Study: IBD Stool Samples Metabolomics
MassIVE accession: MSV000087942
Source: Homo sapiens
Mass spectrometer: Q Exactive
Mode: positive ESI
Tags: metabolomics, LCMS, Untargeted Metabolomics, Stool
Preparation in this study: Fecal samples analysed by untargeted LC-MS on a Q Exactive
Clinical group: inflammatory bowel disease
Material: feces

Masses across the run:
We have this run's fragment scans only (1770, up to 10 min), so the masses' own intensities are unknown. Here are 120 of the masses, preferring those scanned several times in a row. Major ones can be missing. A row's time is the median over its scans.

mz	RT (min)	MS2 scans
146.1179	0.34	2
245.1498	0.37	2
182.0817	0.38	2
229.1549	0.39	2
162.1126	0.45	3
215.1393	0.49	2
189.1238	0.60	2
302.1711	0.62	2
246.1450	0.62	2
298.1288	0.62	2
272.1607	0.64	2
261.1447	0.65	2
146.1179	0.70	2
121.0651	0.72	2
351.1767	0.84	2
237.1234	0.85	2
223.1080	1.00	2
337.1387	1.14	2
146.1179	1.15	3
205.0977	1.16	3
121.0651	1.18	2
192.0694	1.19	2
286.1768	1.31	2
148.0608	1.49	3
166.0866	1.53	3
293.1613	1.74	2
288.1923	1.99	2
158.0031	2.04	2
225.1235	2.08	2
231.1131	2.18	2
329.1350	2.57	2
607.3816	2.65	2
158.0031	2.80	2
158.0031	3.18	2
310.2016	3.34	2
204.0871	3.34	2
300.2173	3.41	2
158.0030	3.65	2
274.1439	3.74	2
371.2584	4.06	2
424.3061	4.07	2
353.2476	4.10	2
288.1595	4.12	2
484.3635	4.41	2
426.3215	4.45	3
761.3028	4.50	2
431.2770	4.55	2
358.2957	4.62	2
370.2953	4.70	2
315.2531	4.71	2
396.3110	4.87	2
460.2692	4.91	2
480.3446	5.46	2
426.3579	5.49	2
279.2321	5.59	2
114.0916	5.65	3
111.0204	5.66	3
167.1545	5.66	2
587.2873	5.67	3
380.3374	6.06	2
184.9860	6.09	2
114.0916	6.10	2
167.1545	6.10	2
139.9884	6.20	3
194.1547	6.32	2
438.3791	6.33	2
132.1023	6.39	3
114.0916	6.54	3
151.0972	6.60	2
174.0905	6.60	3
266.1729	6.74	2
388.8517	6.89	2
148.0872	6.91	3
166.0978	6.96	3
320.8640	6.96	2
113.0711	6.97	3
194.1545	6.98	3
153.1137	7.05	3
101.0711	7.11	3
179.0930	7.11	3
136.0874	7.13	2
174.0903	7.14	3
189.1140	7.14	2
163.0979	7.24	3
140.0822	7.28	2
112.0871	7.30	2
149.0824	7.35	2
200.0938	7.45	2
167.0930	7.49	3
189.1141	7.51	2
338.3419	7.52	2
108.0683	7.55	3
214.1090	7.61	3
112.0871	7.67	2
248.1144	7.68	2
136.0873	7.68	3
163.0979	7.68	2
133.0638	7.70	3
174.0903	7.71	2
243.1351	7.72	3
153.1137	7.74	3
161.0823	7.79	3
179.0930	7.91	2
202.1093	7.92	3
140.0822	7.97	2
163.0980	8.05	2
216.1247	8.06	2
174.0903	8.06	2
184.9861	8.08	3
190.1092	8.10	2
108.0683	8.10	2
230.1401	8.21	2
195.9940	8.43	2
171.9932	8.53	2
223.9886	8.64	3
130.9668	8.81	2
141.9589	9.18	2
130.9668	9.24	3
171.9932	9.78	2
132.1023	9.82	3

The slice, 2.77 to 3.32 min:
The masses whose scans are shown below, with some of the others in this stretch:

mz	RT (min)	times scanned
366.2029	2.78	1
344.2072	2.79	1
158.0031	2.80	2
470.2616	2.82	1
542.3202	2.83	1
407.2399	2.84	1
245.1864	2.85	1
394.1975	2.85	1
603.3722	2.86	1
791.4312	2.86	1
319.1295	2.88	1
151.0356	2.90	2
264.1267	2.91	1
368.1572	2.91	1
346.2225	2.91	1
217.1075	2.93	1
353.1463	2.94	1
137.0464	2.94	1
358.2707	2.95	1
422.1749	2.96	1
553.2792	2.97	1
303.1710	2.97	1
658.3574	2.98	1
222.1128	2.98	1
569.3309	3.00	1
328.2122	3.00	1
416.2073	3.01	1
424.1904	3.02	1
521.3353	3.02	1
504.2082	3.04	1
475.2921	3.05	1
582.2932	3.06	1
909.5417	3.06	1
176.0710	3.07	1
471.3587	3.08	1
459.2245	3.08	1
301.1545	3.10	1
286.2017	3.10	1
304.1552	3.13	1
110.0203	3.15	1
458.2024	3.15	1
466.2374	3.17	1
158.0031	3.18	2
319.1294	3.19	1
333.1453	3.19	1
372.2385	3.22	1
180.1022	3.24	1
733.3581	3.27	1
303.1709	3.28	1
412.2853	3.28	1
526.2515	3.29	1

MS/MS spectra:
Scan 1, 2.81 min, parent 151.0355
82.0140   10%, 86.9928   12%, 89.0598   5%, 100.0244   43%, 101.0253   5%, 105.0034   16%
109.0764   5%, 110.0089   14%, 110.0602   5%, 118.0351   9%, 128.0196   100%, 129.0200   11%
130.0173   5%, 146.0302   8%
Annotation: Probably not a sample metabolite as such: magnesium adduct ion, MgC5H7N2O2+.

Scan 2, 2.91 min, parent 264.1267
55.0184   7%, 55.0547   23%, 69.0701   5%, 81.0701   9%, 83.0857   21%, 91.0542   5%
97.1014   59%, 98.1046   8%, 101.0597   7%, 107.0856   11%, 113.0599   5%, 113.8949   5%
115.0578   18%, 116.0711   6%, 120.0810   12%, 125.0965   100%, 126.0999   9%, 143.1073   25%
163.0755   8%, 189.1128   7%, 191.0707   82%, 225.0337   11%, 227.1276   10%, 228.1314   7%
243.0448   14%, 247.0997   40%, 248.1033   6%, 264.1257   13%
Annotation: Ion formula probably C11H22NO4S+.
Peak formulas, by exact mass: m/z 264.1257 precursor | m/z 247.0997 C11H19O4S+ | m/z 189.1128 C9H17O4+ | m/z 163.0755 C10H11O2+ | m/z 143.1073 C8H15O2+ | m/z 125.0965 C8H13O+ | m/z 120.0810 C8H10N+ | m/z 116.0711 C5H10NO2+ | m/z 115.0578 C6H11S+ | m/z 113.0599 C6H9O2+ | m/z 107.0856 C8H11+ | m/z 101.0597 C5H9O2+ | m/z 97.1014 C7H13+ | m/z 91.0542 C7H7+ | m/z 83.0857 C6H11+ | m/z 81.0701 C6H9+ | m/z 69.0701 C5H9+ | m/z 55.0547 C4H7+ | m/z 55.0184 C3H3O+

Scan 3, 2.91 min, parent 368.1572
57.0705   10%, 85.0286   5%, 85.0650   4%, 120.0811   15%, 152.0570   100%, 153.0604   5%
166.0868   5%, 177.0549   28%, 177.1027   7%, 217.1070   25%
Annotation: C15H22N5O6+; most likely C15H21N5O6 as [M+H]+. No structure assigned. Likely class: Purine nucleosides.
Candidates for C15H21N5O6 [M+H]+, with the chance of each: CC(C)CC(=O)Nc1nc2c(ncn2C2OC(CO)C(O)C2O)c(=O)[nH]1 (in silico) (0.16) | other (0.84)
Peak formulas, by exact mass: m/z 217.1070 C10H17O5+ | m/z 177.1027 C10H13N2O+ | m/z 177.0549 C10H9O3+ | m/z 166.0868 C9H12NO2+ | m/z 152.0570 C5H6N5O+ | m/z 120.0811 C8H10N+ | m/z 85.0650 C5H9O+ | m/z 85.0286 C4H5O2+ | m/z 57.0705 C4H9+

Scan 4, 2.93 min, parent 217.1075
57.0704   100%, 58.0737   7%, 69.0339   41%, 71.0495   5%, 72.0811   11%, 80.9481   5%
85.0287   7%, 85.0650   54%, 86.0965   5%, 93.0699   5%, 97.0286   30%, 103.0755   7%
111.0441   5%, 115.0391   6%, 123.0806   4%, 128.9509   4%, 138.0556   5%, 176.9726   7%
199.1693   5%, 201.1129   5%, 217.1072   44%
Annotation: Ion formula probably C10H17O5+.
Peak formulas, by exact mass: m/z 217.1072 precursor | m/z 123.0806 C8H11O+ | m/z 115.0391 C5H7O3+ | m/z 111.0441 C6H7O2+ | m/z 103.0755 C5H11O2+ | m/z 97.0286 C5H5O2+ | m/z 93.0699 C7H9+ | m/z 85.0650 C5H9O+ | m/z 85.0287 C4H5O2+ | m/z 71.0495 C4H7O+ | m/z 69.0339 C4H5O+ | m/z 57.0704 C4H9+

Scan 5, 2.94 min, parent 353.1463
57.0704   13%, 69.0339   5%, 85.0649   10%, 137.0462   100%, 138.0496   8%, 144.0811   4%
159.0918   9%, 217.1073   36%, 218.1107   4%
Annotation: C15H21N4O6+; most likely C15H20N4O6 as [M+H]+. No structure assigned. Likely class: Purine nucleosides.
Candidates for C15H20N4O6 [M+H]+, with the chance of each: CC(C)CC(=O)OCC1OC(n2cnc3c(=O)[nH]cnc32)C(O)C1O (0.13) | CC(C)CC(=O)OC1C(O)C(CO)OC1n1cnc2c(=O)[nH]cnc21 (in silico) (0.07) | other (0.80)
Peak formulas, by exact mass: m/z 217.1073 C10H17O5+ | m/z 159.0918 C10H11N2+ | m/z 144.0811 C10H10N+ | m/z 137.0462 C5H5N4O+ | m/z 85.0649 C5H9O+ | m/z 69.0339 C4H5O+ | m/z 57.0704 C4H9+

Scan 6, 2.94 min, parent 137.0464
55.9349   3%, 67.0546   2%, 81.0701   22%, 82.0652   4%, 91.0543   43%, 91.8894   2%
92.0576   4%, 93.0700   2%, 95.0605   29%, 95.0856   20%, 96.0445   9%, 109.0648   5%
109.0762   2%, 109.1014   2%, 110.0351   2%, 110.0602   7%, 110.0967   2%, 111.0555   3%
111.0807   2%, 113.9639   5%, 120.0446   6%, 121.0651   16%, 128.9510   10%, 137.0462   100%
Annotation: Ion formula probably C5H5N4O+. This spectrum alone may not be enough to confirm it.

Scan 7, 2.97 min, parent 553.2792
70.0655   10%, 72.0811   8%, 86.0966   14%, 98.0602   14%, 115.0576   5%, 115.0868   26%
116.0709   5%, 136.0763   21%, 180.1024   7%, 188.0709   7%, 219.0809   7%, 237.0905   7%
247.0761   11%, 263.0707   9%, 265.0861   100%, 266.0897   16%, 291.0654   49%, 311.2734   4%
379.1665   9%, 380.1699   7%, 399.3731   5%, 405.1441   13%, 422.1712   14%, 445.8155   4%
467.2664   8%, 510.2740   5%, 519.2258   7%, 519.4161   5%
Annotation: Small ions: 136.0763 C8H10NO+, 116.0709 C5H10NO2+, 115.0868 C5H11N2O+, 98.0602 C5H8NO+, 86.0966 C5H12N+, 72.0811 C4H10N+, 70.0655 C4H8N+. Often a marker: 136.0763 (tyrosine immonium); isomers are possible. No confident formula. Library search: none.

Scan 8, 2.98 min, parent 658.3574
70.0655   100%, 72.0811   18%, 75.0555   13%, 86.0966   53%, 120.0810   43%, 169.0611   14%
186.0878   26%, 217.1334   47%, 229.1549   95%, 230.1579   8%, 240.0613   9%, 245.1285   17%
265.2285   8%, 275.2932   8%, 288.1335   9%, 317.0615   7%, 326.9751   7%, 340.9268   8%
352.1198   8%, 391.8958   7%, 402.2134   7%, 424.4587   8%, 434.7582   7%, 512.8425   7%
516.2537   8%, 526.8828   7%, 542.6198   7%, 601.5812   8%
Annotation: Small ions: 169.0611 C7H9N2O3+, 120.0810 C8H10N+, 86.0966 C5H12N+, 75.0555 C2H7N2O+, 72.0811 C4H10N+, 70.0655 C4H8N+. Often a marker: 120.0810 (phenylalanine immonium), 86.0966 (leucine or isoleucine immonium), 70.0655 (proline immonium); isomers are possible. No confident formula. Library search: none.

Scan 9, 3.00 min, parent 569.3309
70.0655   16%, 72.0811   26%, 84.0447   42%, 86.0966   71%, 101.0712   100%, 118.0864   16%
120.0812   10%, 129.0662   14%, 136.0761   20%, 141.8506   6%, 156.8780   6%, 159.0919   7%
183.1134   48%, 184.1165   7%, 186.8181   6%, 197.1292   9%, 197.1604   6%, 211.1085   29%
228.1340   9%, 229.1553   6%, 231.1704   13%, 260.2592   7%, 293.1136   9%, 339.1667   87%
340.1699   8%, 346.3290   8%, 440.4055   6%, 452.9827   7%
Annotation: C26H45N6O8+; most likely C26H44N6O8 as [M+H]+. No structure assigned.
Candidates for C26H44N6O8 [M+H]+, with the chance of each: CCC(C)C(NC(=O)C(CCC(N)=O)NC(=O)C(NC(=O)C1CCC(=O)N1)C(C)C)C(=O)NC(C(=O)O)C(C)C (in silico) (0.06) | CC(C)CC(NC(=O)C(CCC(N)=O)NC(=O)C(NC(=O)C1CCC(=O)N1)C(C)C)C(=O)NC(C(=O)O)C(C)C (in silico) (0.05) | other (0.89)
Peak formulas, by exact mass: m/z 339.1667 C15H23N4O5+ | m/z 293.1136 C14H17N2O5+ | m/z 260.2592 C15H34NO2+ | m/z 231.1704 C11H23N2O3+ | m/z 229.1553 C11H21N2O3+ | m/z 228.1340 C10H18N3O3+ | m/z 211.1085 C10H15N2O3+ | m/z 197.1292 C10H17N2O2+ | m/z 183.1134 C9H15N2O2+ | m/z 159.0919 C10H11N2+ | m/z 136.0761 C8H10NO+ | m/z 129.0662 C5H9N2O2+ | m/z 120.0812 C8H10N+ | m/z 118.0864 C5H12NO2+ | m/z 101.0712 C4H9N2O+ | m/z 86.0966 C5H12N+ | m/z 84.0447 C4H6NO+ | m/z 72.0811 C4H10N+ | m/z 70.0655 C4H8N+

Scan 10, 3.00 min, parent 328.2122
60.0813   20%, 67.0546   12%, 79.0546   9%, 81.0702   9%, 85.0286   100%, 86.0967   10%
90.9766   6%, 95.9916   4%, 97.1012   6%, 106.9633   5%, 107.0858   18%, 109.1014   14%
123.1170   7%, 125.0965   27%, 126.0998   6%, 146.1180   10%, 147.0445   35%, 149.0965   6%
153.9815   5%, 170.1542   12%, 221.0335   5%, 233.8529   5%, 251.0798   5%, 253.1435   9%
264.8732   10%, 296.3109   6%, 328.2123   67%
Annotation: Level 3: CAR 10:2;O | C17H29NO5 | [M+H]+.
Peak formulas, by exact mass: m/z 328.2123 precursor | m/z 253.1435 C14H21O4+ | m/z 170.1542 C10H20NO+ | m/z 149.0965 C10H13O+ | m/z 147.0445 C9H7O2+ | m/z 146.1180 C7H16NO2+ | m/z 125.0965 C8H13O+ | m/z 123.1170 C9H15+ | m/z 109.1014 C8H13+ | m/z 107.0858 C8H11+ | m/z 97.1012 C7H13+ | m/z 86.0967 C5H12N+ | m/z 85.0286 C4H5O2+ | m/z 81.0702 C6H9+ | m/z 79.0546 C6H7+ | m/z 67.0546 C5H7+ | m/z 60.0813 C3H10N+

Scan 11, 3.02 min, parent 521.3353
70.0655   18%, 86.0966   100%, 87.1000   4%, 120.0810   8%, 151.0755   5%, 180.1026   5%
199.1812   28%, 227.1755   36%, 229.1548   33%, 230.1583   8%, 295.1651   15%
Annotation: C27H45N4O6+; most likely C27H44N4O6 as [M+H]+. No structure assigned.
Peak formulas, by exact mass: m/z 295.1651 C15H23N2O4+ | m/z 229.1548 C11H21N2O3+ | m/z 227.1755 C12H23N2O2+ | m/z 199.1812 C11H23N2O+ | m/z 180.1026 C10H14NO2+ | m/z 151.0755 C9H11O2+ | m/z 120.0810 C8H10N+ | m/z 86.0966 C5H12N+ | m/z 70.0655 C4H8N+

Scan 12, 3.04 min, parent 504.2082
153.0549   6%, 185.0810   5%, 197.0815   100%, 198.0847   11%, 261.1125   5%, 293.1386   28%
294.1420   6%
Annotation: C22H34NO12+; most likely C22H30O12 as [M+NH4]+. No structure assigned.
Peak formulas, by exact mass: m/z 293.1386 C16H21O5+ | m/z 261.1125 C15H17O4+ | m/z 197.0815 C10H13O4+ | m/z 185.0810 C9H13O4+ | m/z 153.0549 C8H9O3+

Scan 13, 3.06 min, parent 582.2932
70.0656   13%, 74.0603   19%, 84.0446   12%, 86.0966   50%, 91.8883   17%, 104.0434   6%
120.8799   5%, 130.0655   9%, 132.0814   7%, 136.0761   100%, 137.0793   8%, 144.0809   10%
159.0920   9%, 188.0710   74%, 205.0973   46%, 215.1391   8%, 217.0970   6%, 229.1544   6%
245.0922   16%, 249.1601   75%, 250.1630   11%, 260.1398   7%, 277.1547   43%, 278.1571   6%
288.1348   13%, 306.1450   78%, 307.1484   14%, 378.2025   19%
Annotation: C30H40N5O7+; most likely C30H39N5O7 as [M+H]+. No structure assigned. Likely class: Polypeptides.
Candidates for C30H39N5O7 [M+H]+, with the chance of each: CCC(C)C(NC(=O)C(N)Cc1ccc(O)cc1)C(=O)NC(C(=O)NC(Cc1c[nH]c2ccccc12)C(=O)O)C(C)O (in silico) (0.09) | CC(C)CC(NC(=O)C(N)Cc1ccc(O)cc1)C(=O)NC(C(=O)NC(Cc1c[nH]c2ccccc12)C(=O)O)C(C)O (in silico) (0.06) | other (0.85)
Peak formulas, by exact mass: m/z 378.2025 C19H28N3O5+ | m/z 306.1450 C15H20N3O4+ | m/z 288.1348 C15H18N3O3+ | m/z 277.1547 C15H21N2O3+ | m/z 260.1398 C14H18N3O2+ | m/z 249.1601 C14H21N2O2+ | m/z 245.0922 C13H13N2O3+ | m/z 229.1544 C11H21N2O3+ | m/z 217.0970 C12H13N2O2+ | m/z 215.1391 C10H19N2O3+ | m/z 205.0973 C11H13N2O2+ | m/z 188.0710 C11H10NO2+ | m/z 159.0920 C10H11N2+ | m/z 144.0809 C10H10N+ | m/z 136.0761 C8H10NO+ | m/z 132.0814 C9H10N+ | m/z 130.0655 C9H8N+ | m/z 86.0966 C5H12N+ | m/z 84.0446 C4H6NO+ | m/z 74.0603 C3H8NO+ | m/z 70.0656 C4H8N+

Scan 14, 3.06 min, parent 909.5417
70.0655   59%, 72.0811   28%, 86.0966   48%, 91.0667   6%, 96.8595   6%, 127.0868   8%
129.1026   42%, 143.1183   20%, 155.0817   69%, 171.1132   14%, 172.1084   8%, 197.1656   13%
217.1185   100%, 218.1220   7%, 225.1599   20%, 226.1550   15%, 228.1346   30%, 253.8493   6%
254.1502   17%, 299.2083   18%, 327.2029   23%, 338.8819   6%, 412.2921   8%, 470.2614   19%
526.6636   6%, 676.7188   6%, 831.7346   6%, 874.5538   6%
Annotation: Small ions: 172.1084 C7H14N3O2+, 171.1132 C8H15N2O2+, 155.0817 C7H11N2O2+, 143.1183 C7H15N2O+, 129.1026 C6H13N2O+, 127.0868 C6H11N2O+, 86.0966 C5H12N+, 72.0811 C4H10N+, 70.0655 C4H8N+. Often a marker: 86.0966 (leucine or isoleucine immonium), 70.0655 (proline immonium); isomers are possible. No confident formula. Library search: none.

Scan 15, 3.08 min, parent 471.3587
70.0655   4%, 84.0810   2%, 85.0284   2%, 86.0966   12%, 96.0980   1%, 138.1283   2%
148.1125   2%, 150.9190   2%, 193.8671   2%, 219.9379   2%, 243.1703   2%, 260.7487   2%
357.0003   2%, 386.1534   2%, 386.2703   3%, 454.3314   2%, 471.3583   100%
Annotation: The ion is C29H47N2O3+.
Peak formulas, by exact mass: m/z 471.3583 precursor | m/z 454.3314 C29H44NO3+ | m/z 386.2703 C24H36NO3+ | m/z 243.1703 C12H23N2O3+ | m/z 148.1125 C10H14N+ | m/z 138.1283 C9H16N+ | m/z 86.0966 C5H12N+ | m/z 85.0284 C4H5O2+ | m/z 84.0810 C5H10N+ | m/z 70.0655 C4H8N+

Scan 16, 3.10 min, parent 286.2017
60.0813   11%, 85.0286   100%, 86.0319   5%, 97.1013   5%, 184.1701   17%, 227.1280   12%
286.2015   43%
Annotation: The ion is C15H28NO4+.
Peak formulas, by exact mass: m/z 286.2015 precursor | m/z 227.1280 C12H19O4+ | m/z 184.1701 C11H22NO+ | m/z 97.1013 C7H13+ | m/z 85.0286 C4H5O2+ | m/z 60.0813 C3H10N+

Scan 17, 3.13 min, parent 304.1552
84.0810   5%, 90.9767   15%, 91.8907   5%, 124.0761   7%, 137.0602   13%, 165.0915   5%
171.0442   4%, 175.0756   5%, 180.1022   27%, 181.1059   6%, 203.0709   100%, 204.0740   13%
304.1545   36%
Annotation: C17H22NO4+; most likely C17H21NO4 as [M+H]+. No structure assigned.
Candidates for C17H21NO4 [M+H]+, with the chance of each: COc1cc(C=CC=CC(=O)N2CCC(O)CC2)ccc1O (in silico) (0.12) | other (0.88)
Peak formulas, by exact mass: m/z 304.1545 precursor | m/z 203.0709 C12H11O3+ | m/z 180.1022 C10H14NO2+ | m/z 175.0756 C11H11O2+ | m/z 171.0442 C11H7O2+ | m/z 165.0915 C10H13O2+ | m/z 137.0602 C8H9O2+ | m/z 124.0761 C7H10NO+ | m/z 84.0810 C5H10N+

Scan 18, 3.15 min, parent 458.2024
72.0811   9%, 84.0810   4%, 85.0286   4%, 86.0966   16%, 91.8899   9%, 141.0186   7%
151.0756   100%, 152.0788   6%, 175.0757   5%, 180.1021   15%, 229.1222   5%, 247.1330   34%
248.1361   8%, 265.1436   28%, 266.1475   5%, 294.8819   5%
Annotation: C21H32NO10+; most likely C21H28O10 as [M+NH4]+. No structure assigned.
Candidates for C21H28O10 [M+NH4]+, with the chance of each: gamma-CEHC glucuronide, Cc1c(OC2OC(C(=O)O)C(O)C(O)C2O)cc2c(c1C)OC(C)(CCC(=O)O)CC2 (0.45) | other (0.55)
Peak formulas, by exact mass: m/z 265.1436 C15H21O4+ | m/z 247.1330 C15H19O3+ | m/z 229.1222 C15H17O2+ | m/z 180.1021 C10H14NO2+ | m/z 175.0757 C11H11O2+ | m/z 151.0756 C9H11O2+ | m/z 141.0186 C6H5O4+ | m/z 85.0286 C4H5O2+

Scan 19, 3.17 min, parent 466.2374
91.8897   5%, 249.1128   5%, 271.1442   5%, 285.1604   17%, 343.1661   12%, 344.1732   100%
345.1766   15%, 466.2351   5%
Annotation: Ranked ion formulas (unconfirmed): C23H36N3O5S+ 0.41. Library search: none.

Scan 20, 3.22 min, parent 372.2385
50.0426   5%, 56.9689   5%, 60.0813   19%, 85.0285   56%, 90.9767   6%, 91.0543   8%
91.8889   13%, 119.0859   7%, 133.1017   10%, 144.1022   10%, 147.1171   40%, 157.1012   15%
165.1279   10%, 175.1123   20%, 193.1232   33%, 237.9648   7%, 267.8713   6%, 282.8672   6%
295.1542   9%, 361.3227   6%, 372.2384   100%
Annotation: acylcarnitine; CAR 12:2;O2; C19H33NO6; [M+H]+.
Peak formulas, by exact mass: m/z 372.2384 precursor | m/z 295.1542 C16H23O5+ | m/z 193.1232 C12H17O2+ | m/z 175.1123 C12H15O+ | m/z 165.1279 C11H17O+ | m/z 157.1012 C12H13+ | m/z 147.1171 C11H15+ | m/z 144.1022 C7H14NO2+ | m/z 133.1017 C10H13+ | m/z 119.0859 C9H11+ | m/z 91.0543 C7H7+ | m/z 85.0285 C4H5O2+ | m/z 60.0813 C3H10N+

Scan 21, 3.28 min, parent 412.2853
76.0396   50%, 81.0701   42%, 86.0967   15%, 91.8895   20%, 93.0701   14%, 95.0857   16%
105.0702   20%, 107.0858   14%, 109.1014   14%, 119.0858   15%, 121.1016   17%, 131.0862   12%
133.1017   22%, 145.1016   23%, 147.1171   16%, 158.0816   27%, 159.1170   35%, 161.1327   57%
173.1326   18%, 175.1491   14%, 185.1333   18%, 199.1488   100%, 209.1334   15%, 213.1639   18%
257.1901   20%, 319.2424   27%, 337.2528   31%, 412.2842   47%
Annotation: C26H38NO3+; most likely C26H41NO5 as [M+H-2H2O]+. No structure assigned.
Peak formulas, by exact mass: m/z 412.2842 precursor | m/z 337.2528 C24H33O+ | m/z 319.2424 C24H31+ | m/z 257.1901 C18H25O+ | m/z 213.1639 C16H21+ | m/z 209.1334 C16H17+ | m/z 199.1488 C15H19+ | m/z 185.1333 C14H17+ | m/z 175.1491 C13H19+ | m/z 173.1326 C13H17+ | m/z 161.1327 C12H17+ | m/z 159.1170 C12H15+ | m/z 158.0816 C7H12NO3+ | m/z 147.1171 C11H15+ | m/z 145.1016 C11H13+ | m/z 133.1017 C10H13+ | m/z 131.0862 C10H11+ | m/z 121.1016 C9H13+ | m/z 119.0858 C9H11+ | m/z 109.1014 C8H13+ | m/z 107.0858 C8H11+ | m/z 105.0702 C8H9+ | m/z 95.0857 C7H11+ | m/z 93.0701 C7H9+ | m/z 86.0967 C5H12N+ | m/z 81.0701 C6H9+ | m/z 76.0396 C2H6NO2+

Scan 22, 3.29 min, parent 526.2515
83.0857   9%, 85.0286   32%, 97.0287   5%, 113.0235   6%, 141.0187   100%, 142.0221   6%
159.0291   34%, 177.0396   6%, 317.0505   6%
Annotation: C22H40NO13+; most likely C22H36O13 as [M+NH4]+. No structure assigned.
Peak formulas, by exact mass: m/z 177.0396 C6H9O6+ | m/z 159.0291 C6H7O5+ | m/z 141.0187 C6H5O4+ | m/z 113.0235 C5H5O3+ | m/z 97.0287 C5H5O2+ | m/z 85.0286 C4H5O2+ | m/z 83.0857 C6H11+

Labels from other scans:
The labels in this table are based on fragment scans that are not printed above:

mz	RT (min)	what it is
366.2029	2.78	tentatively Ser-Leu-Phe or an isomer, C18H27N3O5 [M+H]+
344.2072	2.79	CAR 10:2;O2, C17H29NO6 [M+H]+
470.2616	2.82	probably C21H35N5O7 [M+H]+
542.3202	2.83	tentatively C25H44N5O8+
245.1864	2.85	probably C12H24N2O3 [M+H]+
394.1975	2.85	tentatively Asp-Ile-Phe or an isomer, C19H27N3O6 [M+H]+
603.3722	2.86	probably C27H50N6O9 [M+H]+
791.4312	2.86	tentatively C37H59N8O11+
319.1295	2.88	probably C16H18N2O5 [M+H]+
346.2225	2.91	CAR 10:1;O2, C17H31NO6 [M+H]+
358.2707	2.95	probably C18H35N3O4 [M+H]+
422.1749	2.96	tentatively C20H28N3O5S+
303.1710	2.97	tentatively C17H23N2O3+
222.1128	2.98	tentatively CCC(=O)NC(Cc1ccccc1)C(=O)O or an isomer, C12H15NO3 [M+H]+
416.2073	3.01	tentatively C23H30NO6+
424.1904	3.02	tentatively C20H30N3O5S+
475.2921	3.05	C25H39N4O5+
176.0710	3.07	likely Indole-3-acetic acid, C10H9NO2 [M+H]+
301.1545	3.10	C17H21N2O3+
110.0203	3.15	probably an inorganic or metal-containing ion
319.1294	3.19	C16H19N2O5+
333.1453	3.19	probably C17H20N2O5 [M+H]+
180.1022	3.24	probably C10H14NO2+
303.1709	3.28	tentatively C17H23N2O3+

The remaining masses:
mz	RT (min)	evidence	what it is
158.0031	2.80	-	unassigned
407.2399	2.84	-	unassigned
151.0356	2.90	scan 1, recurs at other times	probably a magnesium adduct ion (perhaps background, or a peak's tail)
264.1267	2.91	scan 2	tentatively C11H22NO4S+
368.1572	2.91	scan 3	probably C15H21N5O6 [M+H]+
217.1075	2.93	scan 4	tentatively C10H17O5+
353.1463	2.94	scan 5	probably C15H20N4O6 [M+H]+
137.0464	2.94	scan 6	tentatively C5H5N4O+
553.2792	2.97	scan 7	unassigned
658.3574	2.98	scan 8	unassigned
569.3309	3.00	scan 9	probably C26H44N6O8 [M+H]+
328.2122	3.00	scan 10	CAR 10:2;O, C17H29NO5 [M+H]+
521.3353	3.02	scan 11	probably C27H44N4O6 [M+H]+
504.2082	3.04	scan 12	probably C22H30O12 [M+NH4]+
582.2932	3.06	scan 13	probably C30H39N5O7 [M+H]+
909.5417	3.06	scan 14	unassigned
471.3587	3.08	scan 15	C29H47N2O3+
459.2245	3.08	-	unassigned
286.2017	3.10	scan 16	C15H28NO4+
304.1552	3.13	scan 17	probably C17H21NO4 [M+H]+
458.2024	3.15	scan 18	probably C21H28O10 [M+NH4]+
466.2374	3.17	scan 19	unassigned
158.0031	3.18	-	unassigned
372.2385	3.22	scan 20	CAR 12:2;O2, C19H33NO6 [M+H]+
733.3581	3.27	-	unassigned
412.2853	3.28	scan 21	probably C26H41NO5 [M+H-2H2O]+
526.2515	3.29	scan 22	probably C22H36O13 [M+NH4]+